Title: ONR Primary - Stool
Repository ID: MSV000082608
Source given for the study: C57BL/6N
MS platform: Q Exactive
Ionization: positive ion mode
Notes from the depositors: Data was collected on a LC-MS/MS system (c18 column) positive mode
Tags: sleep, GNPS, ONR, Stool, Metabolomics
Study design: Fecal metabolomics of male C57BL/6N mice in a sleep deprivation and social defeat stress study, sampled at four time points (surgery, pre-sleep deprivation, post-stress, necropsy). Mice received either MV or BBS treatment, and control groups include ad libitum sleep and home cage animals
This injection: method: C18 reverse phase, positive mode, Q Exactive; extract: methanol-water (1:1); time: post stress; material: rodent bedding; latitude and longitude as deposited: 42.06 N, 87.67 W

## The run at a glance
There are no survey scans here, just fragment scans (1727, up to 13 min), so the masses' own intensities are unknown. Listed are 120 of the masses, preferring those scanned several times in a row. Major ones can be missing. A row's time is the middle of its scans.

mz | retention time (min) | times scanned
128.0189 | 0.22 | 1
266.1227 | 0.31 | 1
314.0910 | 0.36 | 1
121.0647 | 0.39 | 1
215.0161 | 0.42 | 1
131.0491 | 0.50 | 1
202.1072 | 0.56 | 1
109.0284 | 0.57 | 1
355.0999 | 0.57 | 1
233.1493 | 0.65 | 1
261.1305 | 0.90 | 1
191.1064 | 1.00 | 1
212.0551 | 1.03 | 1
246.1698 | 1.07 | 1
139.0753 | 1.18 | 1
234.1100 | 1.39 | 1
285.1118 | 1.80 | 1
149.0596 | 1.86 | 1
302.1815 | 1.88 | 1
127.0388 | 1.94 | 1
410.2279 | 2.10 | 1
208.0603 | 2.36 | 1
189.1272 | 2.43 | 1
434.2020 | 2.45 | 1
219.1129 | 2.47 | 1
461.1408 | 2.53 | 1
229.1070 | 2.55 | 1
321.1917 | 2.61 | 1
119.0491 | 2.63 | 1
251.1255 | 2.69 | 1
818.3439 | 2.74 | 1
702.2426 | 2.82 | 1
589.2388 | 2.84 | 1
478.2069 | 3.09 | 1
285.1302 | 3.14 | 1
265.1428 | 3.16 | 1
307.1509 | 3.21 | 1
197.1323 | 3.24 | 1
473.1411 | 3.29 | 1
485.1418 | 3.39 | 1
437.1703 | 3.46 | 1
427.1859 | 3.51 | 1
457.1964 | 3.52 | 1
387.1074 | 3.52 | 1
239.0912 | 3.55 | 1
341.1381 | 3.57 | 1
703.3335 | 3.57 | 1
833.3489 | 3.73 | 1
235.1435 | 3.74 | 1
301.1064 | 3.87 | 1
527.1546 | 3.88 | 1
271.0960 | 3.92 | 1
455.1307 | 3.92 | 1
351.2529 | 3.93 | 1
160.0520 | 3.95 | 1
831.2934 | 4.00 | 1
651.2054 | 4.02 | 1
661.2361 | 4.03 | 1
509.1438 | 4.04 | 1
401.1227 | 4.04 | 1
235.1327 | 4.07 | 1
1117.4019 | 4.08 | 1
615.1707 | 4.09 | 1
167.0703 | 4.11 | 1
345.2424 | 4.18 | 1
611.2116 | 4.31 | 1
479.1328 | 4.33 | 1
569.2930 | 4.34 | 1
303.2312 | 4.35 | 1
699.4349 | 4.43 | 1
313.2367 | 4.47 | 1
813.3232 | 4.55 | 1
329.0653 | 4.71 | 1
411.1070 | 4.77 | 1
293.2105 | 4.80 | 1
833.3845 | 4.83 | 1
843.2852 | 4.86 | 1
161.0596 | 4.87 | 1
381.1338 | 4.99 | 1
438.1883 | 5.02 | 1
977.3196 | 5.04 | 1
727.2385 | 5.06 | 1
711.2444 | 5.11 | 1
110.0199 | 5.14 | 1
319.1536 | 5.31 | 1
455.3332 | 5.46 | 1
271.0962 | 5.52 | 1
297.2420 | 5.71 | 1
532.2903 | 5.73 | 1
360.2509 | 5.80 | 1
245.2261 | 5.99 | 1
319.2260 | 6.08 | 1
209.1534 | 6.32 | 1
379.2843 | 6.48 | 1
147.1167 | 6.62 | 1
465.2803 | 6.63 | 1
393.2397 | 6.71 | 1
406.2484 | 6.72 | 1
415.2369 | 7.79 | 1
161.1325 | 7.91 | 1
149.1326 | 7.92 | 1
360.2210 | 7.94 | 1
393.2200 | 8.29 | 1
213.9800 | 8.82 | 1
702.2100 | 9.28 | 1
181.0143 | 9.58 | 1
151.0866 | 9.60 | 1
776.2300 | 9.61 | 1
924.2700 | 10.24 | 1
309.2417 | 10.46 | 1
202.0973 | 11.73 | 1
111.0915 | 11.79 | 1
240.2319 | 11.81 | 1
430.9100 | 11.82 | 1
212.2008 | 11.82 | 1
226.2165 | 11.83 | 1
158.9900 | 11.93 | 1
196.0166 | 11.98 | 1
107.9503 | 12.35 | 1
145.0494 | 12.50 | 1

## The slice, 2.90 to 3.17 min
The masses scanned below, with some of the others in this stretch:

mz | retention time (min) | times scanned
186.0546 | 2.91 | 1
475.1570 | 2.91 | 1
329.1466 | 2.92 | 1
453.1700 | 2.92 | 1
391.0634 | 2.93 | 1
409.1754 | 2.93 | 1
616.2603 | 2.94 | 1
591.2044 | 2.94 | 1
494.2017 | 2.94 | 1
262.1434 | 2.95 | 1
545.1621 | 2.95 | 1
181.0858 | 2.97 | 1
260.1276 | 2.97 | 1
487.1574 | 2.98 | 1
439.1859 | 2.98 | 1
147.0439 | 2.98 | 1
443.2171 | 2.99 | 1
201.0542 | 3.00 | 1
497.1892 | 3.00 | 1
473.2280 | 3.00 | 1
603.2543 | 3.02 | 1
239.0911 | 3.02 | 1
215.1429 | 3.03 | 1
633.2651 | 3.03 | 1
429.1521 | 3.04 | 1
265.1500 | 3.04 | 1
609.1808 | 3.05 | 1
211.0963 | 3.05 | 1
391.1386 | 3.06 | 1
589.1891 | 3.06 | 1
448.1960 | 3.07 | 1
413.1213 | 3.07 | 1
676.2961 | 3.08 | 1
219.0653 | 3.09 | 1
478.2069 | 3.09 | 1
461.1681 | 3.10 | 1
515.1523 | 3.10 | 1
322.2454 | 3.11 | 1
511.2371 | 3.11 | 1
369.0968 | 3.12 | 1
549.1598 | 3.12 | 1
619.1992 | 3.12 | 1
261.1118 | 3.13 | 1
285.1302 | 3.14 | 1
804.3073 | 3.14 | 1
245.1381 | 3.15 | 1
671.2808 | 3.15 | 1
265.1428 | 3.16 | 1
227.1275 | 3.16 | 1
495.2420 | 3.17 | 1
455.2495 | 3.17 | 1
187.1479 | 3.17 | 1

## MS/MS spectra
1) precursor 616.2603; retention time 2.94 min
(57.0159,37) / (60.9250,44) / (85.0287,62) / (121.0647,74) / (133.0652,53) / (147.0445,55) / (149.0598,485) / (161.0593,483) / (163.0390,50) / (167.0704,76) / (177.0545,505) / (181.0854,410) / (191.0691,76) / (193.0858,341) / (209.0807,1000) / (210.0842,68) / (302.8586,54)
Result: Tentatively COc1cc(C=CCO)cc(OC)c1OC(CO)C(O)c1cc(OC)c(OC2OC(CO)C(O)C(O)C2O)c(OC)c1 or a related isomer (C28H38O14, [M+NH4]+).
Annotated peaks:
  85.0287: C4H5O2+
  121.0647: C8H9O+
  133.0652: C9H9O+
  147.0445: C9H7O2+
  149.0598: C9H9O2+
  161.0593: C10H9O2+
  163.0390: C9H7O3+
  167.0704: C9H11O3+
  177.0545: C10H9O3+
  181.0854: C10H13O3+
  193.0858: C11H13O3+
  209.0807: C11H13O4+
Possible structures for C28H38O14 [M+NH4]+ (probability):
  COc1cc(C=CCO)cc(OC)c1OC(CO)C(O)c1cc(OC)c(OC2OC(CO)C(O)C(O)C2O)c(OC)c1, p=0.11
  COc1cc(C(O)C(COC2OC(CO)C(O)C(O)C2O)Oc2c(OC)cc(C=CCO)cc2OC)cc(OC)c1O, p=0.09
  COc1cc(C(O)C(CO)Oc2c(OC)cc(C=CCOC3OC(CO)C(O)C(O)C3O)cc2OC)cc(OC)c1O, p=0.04
  COc1cc(C(O)C(COC2C(O)OC(CO)C(O)C2O)Oc2c(OC)cc(C=CCO)cc2OC)cc(OC)c1O, p=0.03
  not listed, p=0.73

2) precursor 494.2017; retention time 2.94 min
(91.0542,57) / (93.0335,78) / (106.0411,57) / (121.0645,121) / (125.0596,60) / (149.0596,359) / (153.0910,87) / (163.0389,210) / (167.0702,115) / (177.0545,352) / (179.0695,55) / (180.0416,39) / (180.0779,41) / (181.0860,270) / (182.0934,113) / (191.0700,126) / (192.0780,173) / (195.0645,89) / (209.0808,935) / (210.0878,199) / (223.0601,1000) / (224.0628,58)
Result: Ion C24H32NO10+, likely [M+NH4]+ of C24H28O10; structure open.
Annotated peaks:
  91.0542: C7H7+
  93.0335: C6H5O+
  121.0645: C8H9O+
  125.0596: C7H9O2+
  149.0596: C9H9O2+
  153.0910: C9H13O2+
  163.0389: C9H7O3+
  167.0702: C9H11O3+
  177.0545: C10H9O3+
  179.0695: C10H11O3+
  181.0860: C10H13O3+
  182.0934: C10H14O3+•
  191.0700: C11H11O3+
  192.0780: C11H12O3+•
  195.0645: C10H11O4+
  209.0808: C11H13O4+
  210.0878: C11H14O4+•
  223.0601: C11H11O5+
Possible structures for C24H28O10 [M+NH4]+ (probability):
  COc1cc(C(=O)C(COC(C)=O)Oc2c(OC)cc(C)cc2OC)cc(OC)c1OC(C)=O, p=0.08
  COc1cc(C(OC(C)=O)C(C)Oc2c(OC)cc(C=CC(=O)O)cc2OC)cc(OC)c1O (in silico), p=0.04
  not listed, p=0.88

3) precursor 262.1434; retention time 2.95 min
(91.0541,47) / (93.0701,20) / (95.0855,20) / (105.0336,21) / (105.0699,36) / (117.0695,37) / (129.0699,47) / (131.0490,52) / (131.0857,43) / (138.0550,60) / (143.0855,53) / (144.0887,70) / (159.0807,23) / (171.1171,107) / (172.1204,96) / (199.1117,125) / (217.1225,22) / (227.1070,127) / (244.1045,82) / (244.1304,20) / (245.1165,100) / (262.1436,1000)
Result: Composition C15H20NO3+; not identified further.
Annotated peaks:
  91.0541: C7H7+ (C8H13NO3 lost)
  93.0701: C7H9+ (C8H11NO3 lost)
  95.0855: C7H11+ (C8H9NO3 lost)
  105.0336: C7H5O+ (C8H15NO2 lost)
  105.0699: C8H9+ (C7H11NO3 lost)
  117.0695: C9H9+ (C6H11NO3 lost)
  129.0699: C10H9+ (C5H11NO3 lost)
  131.0490: C9H7O+ (C6H13NO2 lost)
  131.0857: C10H11+ (C5H9NO3 lost)
  143.0855: C11H11+ (C4H9NO3 lost)
  159.0807: C11H11O+ (C4H9NO2 lost)
  171.1171: C13H15+ (C2H5NO3 lost)
  199.1117: C14H15O+ (CH5NO2 lost)
  217.1225: C14H17O2+ (CH3NO lost)
  227.1070: C15H15O2+ (H2O + NH3 lost)
  245.1165: C15H17O3+ (NH3 lost)
  262.1436: precursor

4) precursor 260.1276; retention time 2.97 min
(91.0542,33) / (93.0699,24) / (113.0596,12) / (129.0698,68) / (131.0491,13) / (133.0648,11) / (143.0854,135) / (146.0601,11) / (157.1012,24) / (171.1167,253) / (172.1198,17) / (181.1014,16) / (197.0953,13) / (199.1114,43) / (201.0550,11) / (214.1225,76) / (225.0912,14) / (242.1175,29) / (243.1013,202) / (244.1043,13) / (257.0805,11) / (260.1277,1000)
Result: Composition C15H18NO3+; not identified further.
Annotated peaks:
  91.0542: C7H7+ (C8H11NO3 lost)
  93.0699: C7H9+ (C8H9NO3 lost)
  113.0596: C6H9O2+ (C9H9NO lost)
  129.0698: C10H9+ (C5H9NO3 lost)
  131.0491: C9H7O+ (C6H11NO2 lost)
  133.0648: C9H9O+ (C6H9NO2 lost)
  143.0854: C11H11+ (C4H7NO3 lost)
  146.0601: C9H8NO+ (C6H10O2 lost)
  157.1012: C12H13+ (C3H5NO3 lost)
  171.1167: C13H15+ (C2H3NO3 lost)
  181.1014: C14H13+ (CH5NO3 lost)
  197.0953: C14H13O+ (CH5NO2 lost)
  199.1114: C14H15O+ (CH3NO2 lost)
  201.0550: C12H9O3+ (C3H9N lost)
  214.1225: C14H16NO+ (CH2O2 lost)
  225.0912: C15H13O2+ (H2O + NH3 lost)
  242.1175: C15H16NO2+ (H2O lost)
  243.1013: C15H15O3+ (NH3 lost)
  260.1277: precursor

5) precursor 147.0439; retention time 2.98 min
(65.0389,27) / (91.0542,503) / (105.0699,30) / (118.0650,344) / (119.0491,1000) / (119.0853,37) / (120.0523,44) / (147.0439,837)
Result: Composition C9H7O2+; not identified further.
Annotated peaks:
  91.0542: C7H7+ (C2O2 lost)
  119.0491: C8H7O+ (CO lost)
  147.0439: precursor

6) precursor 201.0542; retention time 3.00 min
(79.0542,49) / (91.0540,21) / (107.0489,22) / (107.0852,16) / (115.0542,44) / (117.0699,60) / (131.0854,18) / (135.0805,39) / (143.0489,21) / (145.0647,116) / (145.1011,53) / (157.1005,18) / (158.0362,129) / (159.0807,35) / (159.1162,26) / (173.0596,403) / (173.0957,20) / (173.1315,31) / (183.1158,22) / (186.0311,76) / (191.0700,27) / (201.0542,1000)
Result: Composition C12H9O3+; not identified further.
Annotated peaks:
  115.0542: C9H7+ (C3H2O3 lost)
  117.0699: C9H9+ (C3O3 lost)
  143.0489: C10H7O+ (C2H2O2 lost)
  145.0647: C10H9O+ (C2O2 lost)
  158.0362: C10H6O2+•
  173.0596: C11H9O2+ (CO lost)
  186.0311: C11H6O3+•
  201.0542: precursor

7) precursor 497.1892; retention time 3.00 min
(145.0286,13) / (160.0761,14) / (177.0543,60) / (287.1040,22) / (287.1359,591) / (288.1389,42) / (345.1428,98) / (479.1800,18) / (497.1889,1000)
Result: Tentative formulas, best first: C24H30N2NaO8+, score 0.54; C24H28F3N2O6+, score 0.19. Top candidate: [M+Na]+ of C24H30N2O8. Assuming C24H30N2NaO8+: fragment formulas: 345.1428 C16H22N2NaO5+, 287.1359 C14H20N2NaO3+, 177.0543 C10H9O3+.

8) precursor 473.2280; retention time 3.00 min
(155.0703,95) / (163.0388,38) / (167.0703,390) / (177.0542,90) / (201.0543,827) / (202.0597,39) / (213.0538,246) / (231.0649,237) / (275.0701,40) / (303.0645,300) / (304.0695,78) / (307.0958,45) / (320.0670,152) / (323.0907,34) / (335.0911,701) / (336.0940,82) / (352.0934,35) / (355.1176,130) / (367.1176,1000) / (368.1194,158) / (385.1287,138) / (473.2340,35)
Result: Small ions: 167.0703 C9H11O3+, 155.0703 C8H11O3+.

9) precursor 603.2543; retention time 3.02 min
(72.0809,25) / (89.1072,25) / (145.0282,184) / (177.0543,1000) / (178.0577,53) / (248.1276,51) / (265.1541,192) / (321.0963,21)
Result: Composition C30H39N2O11+; not identified further.
Annotated peaks:
  145.0282: C9H5O2+
  177.0543: C10H9O3+
  248.1276: C14H18NO3+
  265.1541: C14H21N2O3+

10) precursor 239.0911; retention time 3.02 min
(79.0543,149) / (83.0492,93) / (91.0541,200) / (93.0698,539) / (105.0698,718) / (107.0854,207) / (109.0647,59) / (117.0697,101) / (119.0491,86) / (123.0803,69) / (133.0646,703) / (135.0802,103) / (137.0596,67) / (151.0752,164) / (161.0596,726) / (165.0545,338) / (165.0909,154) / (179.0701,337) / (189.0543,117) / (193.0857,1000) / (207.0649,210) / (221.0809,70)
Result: Ion C12H15O5+, likely [M+H]+ of C12H14O5; structure open.
Annotated peaks:
  79.0543: C6H7+ (C6H8O5 lost)
  83.0492: C5H7O+ (C7H8O4 lost)
  91.0541: C7H7+ (C5H8O5 lost)
  93.0698: C7H9+ (C5H6O5 lost)
  105.0698: C8H9+ (C4H6O5 lost)
  107.0854: C8H11+ (C4H4O5 lost)
  109.0647: C7H9O+ (C5H6O4 lost)
  117.0697: C9H9+ (C3H6O5 lost)
  119.0491: C8H7O+ (C4H8O4 lost)
  123.0803: C8H11O+ (C4H4O4 lost)
  133.0646: C9H9O+ (C3H6O4 lost)
  135.0802: C9H11O+ (C3H4O4 lost)
  137.0596: C8H9O2+ (C4H6O3 lost)
  151.0752: C9H11O2+ (C3H4O3 lost)
  161.0596: C10H9O2+ (C2H6O3 lost)
  165.0545: C9H9O3+ (C3H6O2 lost)
  165.0909: C10H13O2+ (C2H2O3 lost)
  179.0701: C10H11O3+ (C2H4O2 lost)
  189.0543: C11H9O3+
  193.0857: C11H13O3+ (CH2O2 lost)
  207.0649: C11H11O4+ (CH4O lost)
  221.0809: C12H13O4+ (H2O lost)

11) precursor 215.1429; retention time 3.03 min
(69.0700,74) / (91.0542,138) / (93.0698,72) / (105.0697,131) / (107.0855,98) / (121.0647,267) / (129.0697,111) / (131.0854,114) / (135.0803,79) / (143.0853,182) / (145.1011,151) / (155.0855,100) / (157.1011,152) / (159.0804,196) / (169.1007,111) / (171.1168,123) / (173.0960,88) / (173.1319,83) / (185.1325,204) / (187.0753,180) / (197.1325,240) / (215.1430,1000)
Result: Composition C15H19O+; not identified further.
Annotated peaks:
  69.0700: C5H9+ (C10H10O lost)
  91.0542: C7H7+ (C8H12O lost)
  93.0698: C7H9+ (C8H10O lost)
  105.0697: C8H9+ (C7H10O lost)
  107.0855: C8H11+ (C7H8O lost)
  121.0647: C8H9O+ (C7H10 lost)
  129.0697: C10H9+ (C5H10O lost)
  131.0854: C10H11+ (C5H8O lost)
  135.0803: C9H11O+ (C6H8 lost)
  143.0853: C11H11+ (C4H8O lost)
  145.1011: C11H13+ (C4H6O lost)
  155.0855: C12H11+ (C3H8O lost)
  157.1011: C12H13+ (C3H6O lost)
  159.0804: C11H11O+ (C4H8 lost)
  169.1007: C13H13+ (C2H6O lost)
  171.1168: C13H15+ (C2H4O lost)
  173.0960: C12H13O+ (C3H6 lost)
  173.1319: C13H17+ (C2H2O lost)
  185.1325: C14H17+ (CH2O lost)
  197.1325: C15H17+ (H2O lost)
  215.1430: precursor

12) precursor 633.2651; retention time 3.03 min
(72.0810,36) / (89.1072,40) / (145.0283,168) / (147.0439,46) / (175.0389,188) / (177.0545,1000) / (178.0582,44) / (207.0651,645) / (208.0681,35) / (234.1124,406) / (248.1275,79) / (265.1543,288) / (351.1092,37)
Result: Ion C31H41N2O12+, likely [M+H]+ of C31H40N2O12; structure open.
Annotated peaks:
  89.1072: C4H13N2+
  145.0283: C9H5O2+
  147.0439: C9H7O2+
  175.0389: C10H7O3+
  177.0545: C10H9O3+
  207.0651: C11H11O4+
  234.1124: C13H16NO3+
  248.1275: C14H18NO3+
  265.1543: C14H21N2O3+

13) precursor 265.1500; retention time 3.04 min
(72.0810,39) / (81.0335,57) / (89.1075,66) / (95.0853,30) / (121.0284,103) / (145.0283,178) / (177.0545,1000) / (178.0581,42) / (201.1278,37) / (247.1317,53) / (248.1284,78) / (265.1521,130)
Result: Small ions: 89.1075 C4H13N2+.

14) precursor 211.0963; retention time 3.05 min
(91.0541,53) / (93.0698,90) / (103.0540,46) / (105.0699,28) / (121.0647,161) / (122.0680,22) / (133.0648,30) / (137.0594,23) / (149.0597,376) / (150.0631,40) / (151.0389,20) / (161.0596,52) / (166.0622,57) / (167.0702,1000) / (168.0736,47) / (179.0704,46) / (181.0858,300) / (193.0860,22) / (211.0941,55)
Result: Composition C11H15O4+; not identified further.
Annotated peaks:
  91.0541: C7H7+ (C4H8O4 lost)
  93.0698: C7H9+ (C4H6O4 lost)
  103.0540: C8H7+ (C3H8O4 lost)
  121.0647: C8H9O+ (C3H6O3 lost)
  149.0597: C9H9O2+ (C2H6O2 lost)
  161.0596: C10H9O2+
  167.0702: C9H11O3+ (C2H4O lost)
  179.0704: C10H11O3+ (CH4O lost)
  181.0858: C10H13O3+ (CH2O lost)
  211.0941: precursor

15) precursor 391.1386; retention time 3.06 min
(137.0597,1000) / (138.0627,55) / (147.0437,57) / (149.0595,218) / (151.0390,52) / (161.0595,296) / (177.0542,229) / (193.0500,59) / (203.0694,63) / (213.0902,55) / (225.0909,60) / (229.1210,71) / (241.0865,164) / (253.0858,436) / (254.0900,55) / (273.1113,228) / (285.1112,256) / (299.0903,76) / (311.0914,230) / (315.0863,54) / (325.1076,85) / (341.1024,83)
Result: Ion C20H23O8+, likely [M+H]+ of C20H22O8; structure open.
Annotated peaks:
  137.0597: C8H9O2+
  147.0437: C9H7O2+
  149.0595: C9H9O2+
  151.0390: C8H7O3+
  161.0595: C10H9O2+
  177.0542: C10H9O3+
  193.0500: C10H9O4+ (C10H14O4 lost)
  203.0694: C12H11O3+ (C8H12O5 lost)
  213.0902: C14H13O2+ (C6H10O6 lost)
  225.0909: C15H13O2+ (C5H10O6 lost)
  241.0865: C15H13O3+ (C5H10O5 lost)
  253.0858: C16H13O3+ (C4H10O5 lost)
  273.1113: C16H17O4+ (C4H6O4 lost)
  285.1112: C17H17O4+ (C3H6O4 lost)
  299.0903: C17H15O5+ (C3H8O3 lost)
  311.0914: C18H15O5+
  315.0863: C17H15O6+ (C3H8O2 lost)
  325.1076: C19H17O5+
  341.1024: C19H17O6+
Possible structures for C20H22O8 [M+H]+ (probability):
  COc1cc(C2Oc3c(OC)cc(C(=O)C(O)CO)cc3C2CO)ccc1O, p=0.14
  not listed, p=0.86

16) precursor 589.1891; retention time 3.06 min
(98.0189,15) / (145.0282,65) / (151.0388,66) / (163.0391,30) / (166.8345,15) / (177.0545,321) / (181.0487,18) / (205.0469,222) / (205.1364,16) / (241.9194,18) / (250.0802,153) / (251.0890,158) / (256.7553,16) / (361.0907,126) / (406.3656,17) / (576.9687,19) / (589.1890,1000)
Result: Ion C27H34NaO13+, likely [M+Na]+ of C27H34O13; structure open.
Annotated peaks:
  145.0282: C9H5O2+
  151.0388: C8H7O3+
  163.0391: C9H7O3+
  177.0545: C10H9O3+
  181.0487: C9H9O4+
  205.0469: C9H10NaO4+
  250.0802: C11H15NaO5+•
  251.0890: C11H16NaO5+
  361.0907: C18H17O8+
  589.1890: precursor
Possible structures for C27H34O13 [M+Na]+ (probability):
  COc1cc(C=CC(=O)OCC2OC(Oc3c(OC)cc(CC(O)CO)cc3OC)C(O)C(O)C2O)ccc1O (in silico), p=0.14
  not listed, p=0.86

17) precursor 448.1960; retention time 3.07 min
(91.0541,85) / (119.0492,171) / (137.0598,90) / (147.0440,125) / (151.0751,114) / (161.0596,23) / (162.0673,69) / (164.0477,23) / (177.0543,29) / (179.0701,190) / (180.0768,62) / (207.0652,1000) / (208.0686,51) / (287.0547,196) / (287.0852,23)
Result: Composition C23H30NO8+; not identified further.
Annotated peaks:
  91.0541: C7H7+
  119.0492: C8H7O+
  137.0598: C8H9O2+
  147.0440: C9H7O2+
  151.0751: C9H11O2+
  179.0701: C10H11O3+
  207.0652: C11H11O4+
  287.0547: C15H11O6+ (C8H19NO2 lost)

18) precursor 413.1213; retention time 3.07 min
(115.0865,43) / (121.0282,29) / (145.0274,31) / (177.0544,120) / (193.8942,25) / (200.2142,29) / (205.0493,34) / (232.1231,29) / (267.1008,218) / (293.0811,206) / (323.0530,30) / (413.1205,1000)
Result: Comes out with scan 15, and together they fit one molecule, C20H22O8, as [M+H]+ there and [M+Na]+ here. So this ion is probably C20H22NaO8+.
Annotated peaks:
  121.0282: C7H5O2+
  145.0274: C9H5O2+
  177.0544: C10H9O3+
  205.0493: C11H9O4+
  267.1008: C17H15O3+ (C3H7NaO5 lost)
  293.0811: C18H13O4+
  323.0530: C16H12NaO6+ (C4H10O2 lost)
  413.1205: precursor

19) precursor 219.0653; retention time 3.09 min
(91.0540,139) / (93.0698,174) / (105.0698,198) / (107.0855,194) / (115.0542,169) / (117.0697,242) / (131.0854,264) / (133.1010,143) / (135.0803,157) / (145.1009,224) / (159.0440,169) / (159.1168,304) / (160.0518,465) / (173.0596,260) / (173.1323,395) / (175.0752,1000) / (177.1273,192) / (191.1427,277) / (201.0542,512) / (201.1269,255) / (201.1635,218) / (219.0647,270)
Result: Ion C12H11O4+, likely [M+H]+ of C12H10O4; structure open.
Annotated peaks:
  91.0540: C7H7+ (C5H4O4 lost)
  105.0698: C8H9+ (C4H2O4 lost)
  115.0542: C9H7+ (C3H4O4 lost)
  117.0697: C9H9+ (C3H2O4 lost)
  131.0854: C10H11+ (C2O4 lost)
  135.0803: C9H11O+ (C3O3 lost)
  159.0440: C10H7O2+ (C2H4O2 lost)
  160.0518: C10H8O2+•
  173.0596: C11H9O2+ (CH2O2 lost)
  175.0752: C11H11O2+ (CO2 lost)
  201.0542: C12H9O3+ (H2O lost)
  219.0647: precursor

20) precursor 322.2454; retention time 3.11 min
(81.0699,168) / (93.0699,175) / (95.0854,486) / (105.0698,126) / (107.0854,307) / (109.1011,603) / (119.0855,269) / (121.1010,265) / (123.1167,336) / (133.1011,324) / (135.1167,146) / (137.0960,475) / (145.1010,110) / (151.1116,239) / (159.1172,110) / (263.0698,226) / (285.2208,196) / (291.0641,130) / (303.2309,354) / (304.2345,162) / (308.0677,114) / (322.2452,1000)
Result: Small ions: 123.1167 C9H15+, 121.1010 C9H13+, 119.0855 C9H11+, 109.1011 C8H13+, 107.0854 C8H11+, 105.0698 C8H9+, 95.0854 C7H11+, 93.0699 C7H9+, 81.0699 C6H9+.

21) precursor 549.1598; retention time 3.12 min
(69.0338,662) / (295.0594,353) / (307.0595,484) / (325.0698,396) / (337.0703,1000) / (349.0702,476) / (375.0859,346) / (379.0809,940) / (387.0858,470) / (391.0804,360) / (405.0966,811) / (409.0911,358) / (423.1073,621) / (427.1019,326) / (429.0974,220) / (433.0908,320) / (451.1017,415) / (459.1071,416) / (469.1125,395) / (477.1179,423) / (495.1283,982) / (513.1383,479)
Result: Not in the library, but it fragments like Isoviolanthin (CC1OC(c2c(O)c(C3OC(CO)C(O)C(O)C3O)c3oc(-c4ccc(O)cc4)cc(=O)c3c2O)C(O)C(O)C1O) offset by -30.0106 = -CH2O. Formula C26H28O13, [M+H]+. The link is tentative.
Annotated peaks:
  69.0338: C4H5O+
  295.0594: C17H11O5+
  307.0595: C18H11O5+
  325.0698: C18H13O6+
  337.0703: C19H13O6+
  387.0858: C23H15O6+
  405.0966: C23H17O7+
  423.1073: C23H19O8+
  427.1019: C22H19O9+ (C4H10O4 lost)
  429.0974: C25H17O7+
  433.0908: C24H17O8+
  451.1017: C24H19O9+
  459.1071: C26H19O8+
  469.1125: C24H21O10+
  477.1179: C26H21O9+
  495.1283: C26H23O10+ (3 H2O lost)
  513.1383: C26H25O11+ (2 H2O lost)

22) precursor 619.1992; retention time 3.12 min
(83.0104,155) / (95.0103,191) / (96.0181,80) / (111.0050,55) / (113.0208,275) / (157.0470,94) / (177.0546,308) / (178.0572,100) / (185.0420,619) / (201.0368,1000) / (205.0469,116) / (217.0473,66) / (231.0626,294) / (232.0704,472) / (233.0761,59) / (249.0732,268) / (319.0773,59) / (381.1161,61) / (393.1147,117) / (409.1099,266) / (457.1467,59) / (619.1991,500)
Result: Ion C28H36NaO14+, likely [M+Na]+ of C28H36O14; structure open.
Annotated peaks:
  83.0104: C2H4NaO2+
  95.0103: C3H4NaO2+
  111.0050: C3H4NaO3+
  113.0208: C3H6NaO3+
  157.0470: C5H10NaO4+
  177.0546: C10H9O3+
  185.0420: C6H10NaO5+
  201.0368: C6H10NaO6+
  205.0469: C9H10NaO4+
  217.0473: C10H10NaO4+
  231.0626: C11H12NaO4+
  232.0704: C11H13NaO4+•
  249.0732: C11H14NaO5+
  381.1161: C16H22NaO9+
  393.1147: C17H22NaO9+
  409.1099: C17H22NaO10+
  457.1467: C22H26NaO9+ (C6H10O5 lost)
  619.1991: precursor

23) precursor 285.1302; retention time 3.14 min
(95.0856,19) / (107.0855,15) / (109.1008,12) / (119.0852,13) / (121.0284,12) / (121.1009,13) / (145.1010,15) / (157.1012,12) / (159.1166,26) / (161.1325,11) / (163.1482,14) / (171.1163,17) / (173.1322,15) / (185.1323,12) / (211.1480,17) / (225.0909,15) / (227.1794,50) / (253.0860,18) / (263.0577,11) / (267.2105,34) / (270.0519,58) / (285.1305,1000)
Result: Small ions: 173.1322 C13H17+, 171.1163 C13H15+, 161.1325 C12H17+, 159.1166 C12H15+, 157.1012 C12H13+, 145.1010 C11H13+, 121.1009 C9H13+, 119.0852 C9H11+, 109.1008 C8H13+, 107.0855 C8H11+, 95.0856 C7H11+.

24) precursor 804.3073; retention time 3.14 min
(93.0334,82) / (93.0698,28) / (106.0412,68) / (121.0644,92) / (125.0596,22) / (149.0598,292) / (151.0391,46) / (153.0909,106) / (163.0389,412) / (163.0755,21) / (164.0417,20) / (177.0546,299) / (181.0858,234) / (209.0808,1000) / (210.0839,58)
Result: Small ions: 121.0644 C8H9O+, 93.0334 C6H5O+.

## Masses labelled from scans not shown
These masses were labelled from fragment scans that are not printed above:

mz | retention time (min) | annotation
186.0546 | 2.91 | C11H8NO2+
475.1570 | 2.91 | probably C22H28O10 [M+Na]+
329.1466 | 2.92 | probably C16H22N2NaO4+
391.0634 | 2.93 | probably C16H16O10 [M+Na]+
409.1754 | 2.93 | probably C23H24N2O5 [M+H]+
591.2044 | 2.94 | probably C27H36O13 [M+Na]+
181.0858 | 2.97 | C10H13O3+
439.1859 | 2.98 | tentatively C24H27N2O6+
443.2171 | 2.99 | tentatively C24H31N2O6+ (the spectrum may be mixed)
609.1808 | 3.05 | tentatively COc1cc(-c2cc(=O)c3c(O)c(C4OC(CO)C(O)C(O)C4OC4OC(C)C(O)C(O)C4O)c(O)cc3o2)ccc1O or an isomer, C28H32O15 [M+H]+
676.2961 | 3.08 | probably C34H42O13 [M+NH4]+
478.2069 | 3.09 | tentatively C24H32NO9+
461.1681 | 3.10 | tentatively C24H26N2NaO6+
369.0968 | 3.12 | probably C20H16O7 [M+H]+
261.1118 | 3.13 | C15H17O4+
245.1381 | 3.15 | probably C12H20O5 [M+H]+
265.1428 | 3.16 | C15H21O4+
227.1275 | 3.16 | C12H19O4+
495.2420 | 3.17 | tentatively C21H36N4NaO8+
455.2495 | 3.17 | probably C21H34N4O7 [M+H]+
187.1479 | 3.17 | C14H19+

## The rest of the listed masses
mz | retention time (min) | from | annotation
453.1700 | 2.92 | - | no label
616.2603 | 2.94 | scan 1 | tentatively COc1cc(C=CCO)cc(OC)c1OC(CO)C(O)c1cc(OC)c(OC2OC(CO)C(O)C(O)C2O)c(OC)c1 or an isomer, C28H38O14 [M+NH4]+
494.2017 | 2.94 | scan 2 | probably C24H28O10 [M+NH4]+
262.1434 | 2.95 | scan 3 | C15H20NO3+
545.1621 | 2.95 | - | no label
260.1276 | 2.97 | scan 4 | C15H18NO3+
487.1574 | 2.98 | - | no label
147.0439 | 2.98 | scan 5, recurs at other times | C9H7O2+ (perhaps background, or a peak's tail)
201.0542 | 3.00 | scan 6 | C12H9O3+
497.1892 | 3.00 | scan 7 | no label
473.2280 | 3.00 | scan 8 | no label
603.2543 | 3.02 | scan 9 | C30H39N2O11+
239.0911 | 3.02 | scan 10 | probably C12H14O5 [M+H]+
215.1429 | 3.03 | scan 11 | C15H19O+
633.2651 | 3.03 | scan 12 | probably C31H40N2O12 [M+H]+
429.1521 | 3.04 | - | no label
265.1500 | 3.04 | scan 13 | no label
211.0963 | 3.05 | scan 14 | C11H15O4+
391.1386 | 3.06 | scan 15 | probably C20H22O8 [M+H]+
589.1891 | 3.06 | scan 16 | probably C27H34O13 [M+Na]+
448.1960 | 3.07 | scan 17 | C23H30NO8+
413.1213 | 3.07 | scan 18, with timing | probably [M+Na]+ of the molecule that gives 391.1386 (C20H22O8)
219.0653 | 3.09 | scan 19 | probably C12H10O4 [M+H]+
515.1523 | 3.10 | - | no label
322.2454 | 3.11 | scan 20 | no label
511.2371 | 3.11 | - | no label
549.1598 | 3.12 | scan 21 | probably C26H28O13 [M+H]+
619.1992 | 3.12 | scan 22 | probably C28H36O14 [M+Na]+
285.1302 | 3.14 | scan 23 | no label
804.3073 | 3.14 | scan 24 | no label
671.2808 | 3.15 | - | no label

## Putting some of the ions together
- At 3.06 min, 2 masses probably come from one molecule, C20H22O8: 391.1386 [M+H]+ and 413.1213 [M+Na]+.